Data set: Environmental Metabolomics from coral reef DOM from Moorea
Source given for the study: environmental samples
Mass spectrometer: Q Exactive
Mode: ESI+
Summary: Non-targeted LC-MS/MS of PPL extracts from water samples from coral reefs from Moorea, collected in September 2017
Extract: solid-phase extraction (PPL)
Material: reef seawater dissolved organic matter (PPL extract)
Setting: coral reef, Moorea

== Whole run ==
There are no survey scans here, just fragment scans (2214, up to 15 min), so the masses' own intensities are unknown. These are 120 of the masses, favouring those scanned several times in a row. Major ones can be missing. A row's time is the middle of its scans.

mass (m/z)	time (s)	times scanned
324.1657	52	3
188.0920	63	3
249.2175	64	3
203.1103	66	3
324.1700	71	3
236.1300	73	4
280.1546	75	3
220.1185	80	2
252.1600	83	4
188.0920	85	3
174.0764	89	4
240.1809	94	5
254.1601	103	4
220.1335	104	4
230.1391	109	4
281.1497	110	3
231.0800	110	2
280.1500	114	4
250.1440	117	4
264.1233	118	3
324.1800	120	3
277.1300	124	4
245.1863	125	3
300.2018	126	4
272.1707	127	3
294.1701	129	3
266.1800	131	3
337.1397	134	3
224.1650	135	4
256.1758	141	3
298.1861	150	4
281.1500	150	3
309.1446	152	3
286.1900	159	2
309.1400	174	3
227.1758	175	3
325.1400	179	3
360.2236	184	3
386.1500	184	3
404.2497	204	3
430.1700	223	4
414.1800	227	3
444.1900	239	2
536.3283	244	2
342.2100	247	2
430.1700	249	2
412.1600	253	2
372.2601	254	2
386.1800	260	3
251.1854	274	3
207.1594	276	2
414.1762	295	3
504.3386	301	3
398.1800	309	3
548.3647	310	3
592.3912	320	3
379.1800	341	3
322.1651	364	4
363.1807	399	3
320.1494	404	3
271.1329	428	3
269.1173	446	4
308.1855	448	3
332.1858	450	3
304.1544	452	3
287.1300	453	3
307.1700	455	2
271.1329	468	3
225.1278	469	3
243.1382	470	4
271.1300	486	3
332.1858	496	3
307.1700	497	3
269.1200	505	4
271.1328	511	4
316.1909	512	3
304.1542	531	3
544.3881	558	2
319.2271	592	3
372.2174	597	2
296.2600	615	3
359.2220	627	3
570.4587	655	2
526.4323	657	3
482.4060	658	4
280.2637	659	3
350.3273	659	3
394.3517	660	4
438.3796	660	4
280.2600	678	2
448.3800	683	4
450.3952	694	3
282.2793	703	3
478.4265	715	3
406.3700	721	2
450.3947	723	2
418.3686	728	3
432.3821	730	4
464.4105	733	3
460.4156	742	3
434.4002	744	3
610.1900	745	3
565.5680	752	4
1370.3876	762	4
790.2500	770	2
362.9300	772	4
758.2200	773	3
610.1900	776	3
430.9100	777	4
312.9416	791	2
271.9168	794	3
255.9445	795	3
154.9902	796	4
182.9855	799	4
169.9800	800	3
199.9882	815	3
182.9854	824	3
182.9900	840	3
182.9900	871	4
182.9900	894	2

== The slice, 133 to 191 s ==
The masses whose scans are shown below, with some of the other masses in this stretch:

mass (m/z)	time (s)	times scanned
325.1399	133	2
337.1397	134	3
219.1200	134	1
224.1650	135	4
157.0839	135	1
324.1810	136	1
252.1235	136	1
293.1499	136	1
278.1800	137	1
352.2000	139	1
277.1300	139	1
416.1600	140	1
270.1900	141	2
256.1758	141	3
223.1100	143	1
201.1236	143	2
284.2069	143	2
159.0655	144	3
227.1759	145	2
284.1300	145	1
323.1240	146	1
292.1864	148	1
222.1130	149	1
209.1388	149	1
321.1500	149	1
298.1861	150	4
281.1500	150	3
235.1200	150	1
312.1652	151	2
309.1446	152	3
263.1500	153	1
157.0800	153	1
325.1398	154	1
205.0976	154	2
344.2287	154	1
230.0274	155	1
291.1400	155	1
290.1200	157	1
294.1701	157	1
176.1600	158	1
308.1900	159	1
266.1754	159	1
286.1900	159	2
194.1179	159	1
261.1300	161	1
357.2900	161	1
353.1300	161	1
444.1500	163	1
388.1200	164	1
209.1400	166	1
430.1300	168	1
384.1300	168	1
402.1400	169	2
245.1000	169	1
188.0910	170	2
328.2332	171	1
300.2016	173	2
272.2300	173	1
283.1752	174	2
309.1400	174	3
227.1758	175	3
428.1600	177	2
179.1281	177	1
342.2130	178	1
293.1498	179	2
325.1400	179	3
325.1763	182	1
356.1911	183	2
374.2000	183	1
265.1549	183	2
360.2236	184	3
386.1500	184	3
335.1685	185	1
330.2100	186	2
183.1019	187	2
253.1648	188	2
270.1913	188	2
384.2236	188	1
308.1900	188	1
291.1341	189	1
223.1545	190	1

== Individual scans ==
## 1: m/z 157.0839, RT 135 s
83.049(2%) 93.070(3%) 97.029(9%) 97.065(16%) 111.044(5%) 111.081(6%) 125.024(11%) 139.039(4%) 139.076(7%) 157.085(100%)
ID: Fragments with one fitting formula: 111.044 C6H7O2+, 97.029 C5H5O2+, 83.049 C5H7O+.

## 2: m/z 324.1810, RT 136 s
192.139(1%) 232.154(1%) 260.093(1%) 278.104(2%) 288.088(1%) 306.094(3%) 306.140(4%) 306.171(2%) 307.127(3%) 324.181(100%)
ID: Ion formula probably C17H26NO5+. This scan alone may not settle the call.

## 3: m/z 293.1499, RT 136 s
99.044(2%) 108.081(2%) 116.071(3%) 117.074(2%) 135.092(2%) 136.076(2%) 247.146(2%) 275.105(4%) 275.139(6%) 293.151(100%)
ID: Ion formula probably C15H21N2O4+.
Peaks:
  293.151 = precursor
  275.139 = C15H19N2O3+ loss of H2O
  136.076 = C8H10NO+ loss of C7H11NO3
  135.092 = C8H11N2+ loss of C7H10O4
  116.071 = C5H10NO2+ loss of C10H11NO2
  108.081 = C7H10N+ loss of C8H11NO4
  99.044 = C5H7O2+ loss of C10H14N2O2
Possible structures for C15H20N2O4 [M+H]+ (probability):
  Epiderstatin, CC1CC(C)C(O)=NC1=CC(=O)CC1CC(=O)N=C(O)C1 (0.42)
  something else (0.58)

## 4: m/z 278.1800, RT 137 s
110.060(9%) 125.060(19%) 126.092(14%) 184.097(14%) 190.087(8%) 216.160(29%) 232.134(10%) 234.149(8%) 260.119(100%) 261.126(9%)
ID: Unassigned.

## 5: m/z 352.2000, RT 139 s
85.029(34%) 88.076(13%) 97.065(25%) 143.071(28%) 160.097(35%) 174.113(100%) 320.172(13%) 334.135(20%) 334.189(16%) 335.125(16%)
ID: Formula candidates: C15H31ClN3O4+ 0.12. Losses from the precursor: H2O to 334.189. Fragments with one fitting formula: 174.113 C8H16NO3+, 160.097 C7H14NO3+, 143.071 C7H11O3+, 97.065 C6H9O+, 88.076 C4H10NO+, 85.029 C4H5O2+.

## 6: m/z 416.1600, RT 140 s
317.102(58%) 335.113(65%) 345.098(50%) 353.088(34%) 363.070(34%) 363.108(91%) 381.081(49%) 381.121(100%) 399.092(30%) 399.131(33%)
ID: Unassigned.

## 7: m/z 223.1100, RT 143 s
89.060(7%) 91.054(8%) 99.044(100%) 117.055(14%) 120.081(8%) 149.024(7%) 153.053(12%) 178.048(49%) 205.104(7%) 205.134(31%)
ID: Fragments with one fitting formula: 117.055 C5H9O3+, 91.054 C7H7+, 89.060 C4H9O2+.

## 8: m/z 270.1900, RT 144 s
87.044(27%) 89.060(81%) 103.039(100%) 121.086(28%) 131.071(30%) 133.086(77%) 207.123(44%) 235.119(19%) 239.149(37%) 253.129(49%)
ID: Fragments with one fitting formula: 121.086 C5H13O3+.

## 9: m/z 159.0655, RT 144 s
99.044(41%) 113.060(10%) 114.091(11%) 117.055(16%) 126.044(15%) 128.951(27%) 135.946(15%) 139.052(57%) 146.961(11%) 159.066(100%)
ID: The ion is C7H11O4+. Possibly formed in the source.

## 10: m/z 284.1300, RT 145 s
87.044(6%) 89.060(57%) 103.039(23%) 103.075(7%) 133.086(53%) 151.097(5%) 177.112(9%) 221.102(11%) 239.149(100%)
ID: Fragments with one fitting formula: 133.086 C6H13O3+, 103.075 C5H11O2+, 103.039 C4H7O3+, 89.060 C4H9O2+, 87.044 C4H7O2+.

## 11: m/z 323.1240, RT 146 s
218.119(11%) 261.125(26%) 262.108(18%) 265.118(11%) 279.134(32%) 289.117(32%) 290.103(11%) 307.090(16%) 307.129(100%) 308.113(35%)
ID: Ion formula probably C15H19N2O6+. This scan alone may not settle the call.

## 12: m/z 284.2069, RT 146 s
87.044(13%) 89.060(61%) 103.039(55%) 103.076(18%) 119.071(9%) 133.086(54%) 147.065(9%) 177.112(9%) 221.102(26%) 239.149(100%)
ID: C12H30NO6+; most likely C12H26O6 as [M+NH4]+. No structure assigned.
Peaks:
  239.149 = C10H23O6+ loss of C2H7N
  147.065 = C6H11O4+
  133.086 = C6H13O3+
  119.071 = C5H11O3+
  103.076 = C5H11O2+
  103.039 = C4H7O3+
  89.060 = C4H9O2+
  87.044 = C4H7O2+

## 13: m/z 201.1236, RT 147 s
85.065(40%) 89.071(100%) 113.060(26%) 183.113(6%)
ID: The ion is C9H17N2O3+. Likely class: Carboxylic acids and derivatives.
Peaks:
  183.113 = C9H15N2O2+ loss of H2O
  113.060 = C6H9O2+ loss of C3H8N2O
  89.071 = C3H9N2O+ loss of C6H8O2
  85.065 = C5H9O+ loss of C4H8N2O2

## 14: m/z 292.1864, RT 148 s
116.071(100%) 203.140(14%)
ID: Formula candidates: C12H26N3O5+ 0.22. Fragments with one fitting formula: 116.071 C5H10NO2+.

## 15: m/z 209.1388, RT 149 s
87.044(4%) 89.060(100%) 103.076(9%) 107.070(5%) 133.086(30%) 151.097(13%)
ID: C9H21O5+; most likely C9H20O5 as [M+H]+. No structure assigned. Likely class: Organooxygen compounds.
Peaks:
  151.097 = C6H15O4+ loss of C3H6O
  133.086 = C6H13O3+ loss of C3H8O2
  107.070 = C4H11O3+ loss of C5H10O2
  103.076 = C5H11O2+ loss of C4H10O3
  89.060 = C4H9O2+ loss of C5H12O3
  87.044 = C4H7O2+
Possible structures for C9H20O5 [M+H]+ (probability):
  2-[2-[2-(2-hydroxyethoxy)ethoxy]ethoxy]propan-1-ol, CC(CO)OCCOCCOCCO (in silico) (0.16)
  COCCOCCOCCOCCO (0.06)
  something else (0.78)

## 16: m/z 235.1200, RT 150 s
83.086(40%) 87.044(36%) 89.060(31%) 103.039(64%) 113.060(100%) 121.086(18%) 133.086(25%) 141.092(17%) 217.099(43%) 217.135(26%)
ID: Fragments with one fitting formula: 141.092 C8H13O2+, 133.086 C6H13O3+, 121.086 C5H13O3+, 113.060 C6H9O2+, 89.060 C4H9O2+, 87.044 C4H7O2+, 83.086 C6H11+.

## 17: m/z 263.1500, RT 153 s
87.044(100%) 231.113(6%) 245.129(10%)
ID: Formula candidates: C12H23O6+ 0.09. Fragments with one fitting formula: 87.044 C4H7O2+.

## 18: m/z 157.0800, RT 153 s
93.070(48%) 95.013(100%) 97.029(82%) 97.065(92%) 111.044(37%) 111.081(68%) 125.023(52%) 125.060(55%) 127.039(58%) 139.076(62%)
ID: Fragments with one fitting formula: 93.070 C7H9+.

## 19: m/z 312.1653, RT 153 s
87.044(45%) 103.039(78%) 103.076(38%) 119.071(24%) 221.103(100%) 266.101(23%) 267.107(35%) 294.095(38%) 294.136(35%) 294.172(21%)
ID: Ion formula probably C12H26NO8+. This ion alone may not settle the call.
Peaks:
  267.107 = C10H19O8+ loss of C2H7N
  221.103 = C9H17O6+ loss of C3H9NO2
  119.071 = C5H11O3+ loss of C7H15NO5
  103.076 = C5H11O2+
  103.039 = C4H7O3+
  87.044 = C4H7O2+

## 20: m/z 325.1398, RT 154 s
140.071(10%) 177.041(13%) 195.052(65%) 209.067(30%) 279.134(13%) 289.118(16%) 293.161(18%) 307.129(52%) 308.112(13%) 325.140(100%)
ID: Ion formula probably C15H21N2O6+.

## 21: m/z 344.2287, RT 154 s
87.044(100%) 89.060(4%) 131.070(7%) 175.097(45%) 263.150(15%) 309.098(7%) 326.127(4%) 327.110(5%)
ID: Tentatively heptaethylene glycol, OCCOCCOCCOCCOCCOCCOCCO (C14H30O8, [M+NH4]+).
Peaks:
  263.150 = C12H23O6+
  175.097 = C8H15O4+
  131.070 = C6H11O3+
  89.060 = C4H9O2+
  87.044 = C4H7O2+
Possible structures for C14H30O8 [M+NH4]+ (probability):
  heptaethylene glycol, OCCOCCOCCOCCOCCOCCOCCO (0.68)
  something else (0.32)

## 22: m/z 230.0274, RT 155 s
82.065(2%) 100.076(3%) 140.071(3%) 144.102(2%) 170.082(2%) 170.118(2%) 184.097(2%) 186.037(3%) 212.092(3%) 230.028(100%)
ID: Losses from the precursor: CO2 to 186.037.

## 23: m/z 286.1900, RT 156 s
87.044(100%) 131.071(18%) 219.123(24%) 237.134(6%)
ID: Unassigned.

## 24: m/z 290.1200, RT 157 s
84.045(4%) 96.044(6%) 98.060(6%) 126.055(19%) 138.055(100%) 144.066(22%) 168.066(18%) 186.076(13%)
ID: Fragments with one fitting formula: 138.055 C7H8NO2+, 126.055 C6H8NO2+, 98.060 C5H8NO+, 96.044 C5H6NO+.

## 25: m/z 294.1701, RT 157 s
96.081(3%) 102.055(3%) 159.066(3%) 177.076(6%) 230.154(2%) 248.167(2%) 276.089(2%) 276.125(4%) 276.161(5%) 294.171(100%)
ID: Ion formula probably C16H24NO4+. This scan alone may not settle the call.

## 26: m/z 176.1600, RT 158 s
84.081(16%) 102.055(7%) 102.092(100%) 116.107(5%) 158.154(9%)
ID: No annotation.

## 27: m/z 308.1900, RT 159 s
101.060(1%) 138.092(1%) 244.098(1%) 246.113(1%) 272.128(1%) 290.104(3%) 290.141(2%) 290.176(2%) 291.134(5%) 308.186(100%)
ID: Fragments with one fitting formula: 101.060 C5H9O2+.

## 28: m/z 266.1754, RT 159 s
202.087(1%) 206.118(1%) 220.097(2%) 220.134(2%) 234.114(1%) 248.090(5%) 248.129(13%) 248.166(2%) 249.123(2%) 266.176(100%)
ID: Ion formula probably C15H24NO3+.

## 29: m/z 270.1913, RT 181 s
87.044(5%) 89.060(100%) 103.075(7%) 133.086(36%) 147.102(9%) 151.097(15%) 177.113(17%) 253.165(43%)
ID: C11H28NO6+; most likely C11H24O6 as [M+NH4]+. No structure assigned. Likely class: Organooxygen compounds.
Peaks:
  253.165 = C11H25O6+ loss of NH3
  177.113 = C8H17O4+
  151.097 = C6H15O4+ loss of C5H13NO2
  147.102 = C7H15O3+
  133.086 = C6H13O3+
  103.075 = C5H11O2+
  89.060 = C4H9O2+
  87.044 = C4H7O2+
Possible structures for C11H24O6 [M+NH4]+ (probability):
  CC(CO)OCCOCCOCCOCCO (in silico) (0.10)
  CC(O)COCCOCCOCCOCCO (0.10)
  2,5,8,11,14-Pentaoxahexadecan-16-ol, COCCOCCOCCOCCOCCO (0.07)
  something else (0.73)

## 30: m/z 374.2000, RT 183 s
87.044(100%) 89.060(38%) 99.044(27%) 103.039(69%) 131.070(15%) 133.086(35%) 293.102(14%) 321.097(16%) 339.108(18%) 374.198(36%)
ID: Formula candidates: C18H32NO5S+ 0.34. Fragments with one fitting formula: 133.086 C6H13O3+, 131.070 C6H11O3+, 103.039 C4H7O3+, 99.044 C5H7O2+, 89.060 C4H9O2+, 87.044 C4H7O2+.

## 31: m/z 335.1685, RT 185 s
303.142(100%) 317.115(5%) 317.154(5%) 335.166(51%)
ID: Formula candidates: C19H27O3S+ 0.09. Losses from the precursor: CH4O to 303.142.

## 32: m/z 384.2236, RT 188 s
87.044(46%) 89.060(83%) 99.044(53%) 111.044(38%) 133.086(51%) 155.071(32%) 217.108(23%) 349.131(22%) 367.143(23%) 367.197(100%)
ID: C16H34NO9+; most likely C16H30O9 as [M+NH4]+. No structure assigned.
Peaks:
  367.197 = C16H31O9+ loss of NH3
  155.071 = C8H11O3+
  133.086 = C6H13O3+
  111.044 = C6H7O2+
  99.044 = C5H7O2+
  89.060 = C4H9O2+
  87.044 = C4H7O2+
Possible structures for C16H30O9 [M+NH4]+ (probability):
  OCCOCCOCCOCCOCCOC1COC2C(O)COC12 (in silico) (0.17)
  something else (0.83)

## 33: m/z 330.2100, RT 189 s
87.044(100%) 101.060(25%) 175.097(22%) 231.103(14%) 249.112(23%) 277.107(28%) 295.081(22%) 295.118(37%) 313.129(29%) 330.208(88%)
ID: Fragments with one fitting formula: 101.060 C5H9O2+, 87.044 C4H7O2+.

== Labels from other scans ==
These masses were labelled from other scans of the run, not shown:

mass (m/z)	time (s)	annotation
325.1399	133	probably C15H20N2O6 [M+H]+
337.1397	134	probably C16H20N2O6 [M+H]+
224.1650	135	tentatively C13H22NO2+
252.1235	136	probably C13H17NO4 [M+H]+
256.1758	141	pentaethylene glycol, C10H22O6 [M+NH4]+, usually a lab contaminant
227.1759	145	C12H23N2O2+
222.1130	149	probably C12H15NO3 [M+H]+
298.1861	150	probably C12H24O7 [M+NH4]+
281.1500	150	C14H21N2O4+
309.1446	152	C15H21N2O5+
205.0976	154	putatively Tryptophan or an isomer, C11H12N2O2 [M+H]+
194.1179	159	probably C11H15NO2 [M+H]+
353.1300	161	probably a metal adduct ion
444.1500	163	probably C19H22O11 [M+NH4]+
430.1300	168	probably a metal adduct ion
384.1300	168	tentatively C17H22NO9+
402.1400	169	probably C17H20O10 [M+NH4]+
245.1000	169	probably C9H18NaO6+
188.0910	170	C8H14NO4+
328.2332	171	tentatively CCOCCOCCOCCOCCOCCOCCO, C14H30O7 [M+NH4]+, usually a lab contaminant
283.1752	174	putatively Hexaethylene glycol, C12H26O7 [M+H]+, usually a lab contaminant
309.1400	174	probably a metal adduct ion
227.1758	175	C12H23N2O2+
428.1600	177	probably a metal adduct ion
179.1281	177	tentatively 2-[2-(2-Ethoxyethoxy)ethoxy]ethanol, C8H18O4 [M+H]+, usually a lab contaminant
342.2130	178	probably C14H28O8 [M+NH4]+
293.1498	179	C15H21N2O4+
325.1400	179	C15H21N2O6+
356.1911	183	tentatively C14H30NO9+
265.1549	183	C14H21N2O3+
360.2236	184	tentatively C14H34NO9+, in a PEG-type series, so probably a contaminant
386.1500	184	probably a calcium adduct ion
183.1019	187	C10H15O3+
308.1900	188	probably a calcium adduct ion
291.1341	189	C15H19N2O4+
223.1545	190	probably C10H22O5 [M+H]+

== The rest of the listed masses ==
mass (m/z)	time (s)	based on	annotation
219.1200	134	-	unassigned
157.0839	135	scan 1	unassigned
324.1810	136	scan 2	tentatively C17H26NO5+
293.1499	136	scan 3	tentatively C15H21N2O4+
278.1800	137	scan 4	unassigned
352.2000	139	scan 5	unassigned
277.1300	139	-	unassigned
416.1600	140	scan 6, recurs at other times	unassigned (perhaps background, or a peak's tail)
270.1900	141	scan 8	unassigned
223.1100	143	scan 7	unassigned
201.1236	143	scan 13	C9H17N2O3+
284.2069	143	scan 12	probably C12H26O6 [M+NH4]+, in a PEG-type series, so probably a contaminant
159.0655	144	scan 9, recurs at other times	probably C7H11O4+ (perhaps background, or a peak's tail)
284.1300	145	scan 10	unassigned
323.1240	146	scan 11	tentatively C15H19N2O6+
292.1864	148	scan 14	unassigned
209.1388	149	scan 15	probably C9H20O5 [M+H]+
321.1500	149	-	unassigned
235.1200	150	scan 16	unassigned
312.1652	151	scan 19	tentatively C12H26NO8+
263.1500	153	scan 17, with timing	probably [M+H-H2O]+ of the molecule that gives 298.1861 (C12H24O7)
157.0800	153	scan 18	unassigned
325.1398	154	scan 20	tentatively C15H21N2O6+
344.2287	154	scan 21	tentatively heptaethylene glycol, C14H30O8 [M+NH4]+, usually a lab contaminant
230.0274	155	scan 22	unassigned
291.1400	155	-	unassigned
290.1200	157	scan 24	unassigned
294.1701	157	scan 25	tentatively C16H24NO4+
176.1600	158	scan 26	unassigned
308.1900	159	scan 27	unassigned
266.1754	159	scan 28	tentatively C15H24NO3+
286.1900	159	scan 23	unassigned
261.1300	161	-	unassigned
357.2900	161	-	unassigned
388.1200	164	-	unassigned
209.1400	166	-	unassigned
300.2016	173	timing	probably [M+NH4]+ of the molecule that gives 283.1752 (putatively Hexaethylene glycol), usually a lab contaminant
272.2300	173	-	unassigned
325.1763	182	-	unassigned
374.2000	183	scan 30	unassigned
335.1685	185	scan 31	unassigned
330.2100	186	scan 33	unassigned
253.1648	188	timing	probably [M+H]+ of the molecule that gives 270.1913 (C11H24O6), in a PEG-type series, so probably a contaminant
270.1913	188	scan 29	probably C11H24O6 [M+NH4]+, in a PEG-type series, so probably a contaminant
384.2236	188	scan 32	probably C16H30O9 [M+NH4]+, in a PEG-type series, so probably a contaminant

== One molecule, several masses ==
- At 150 s, 2 masses probably come from one molecule, C12H24O7: 298.1861 [M+NH4]+ and 263.1500 [M+H-H2O]+.
- At 174 s, 2 masses probably come from one molecule, putatively Hexaethylene glycol (C12H26O7), usually a lab contaminant: 283.1752 [M+H]+ and 300.2016 [M+NH4]+.
- At 188 s, 2 masses probably come from one molecule, C11H24O6, in a PEG-type series, so probably a contaminant: 270.1913 [M+NH4]+ and 253.1648 [M+H]+.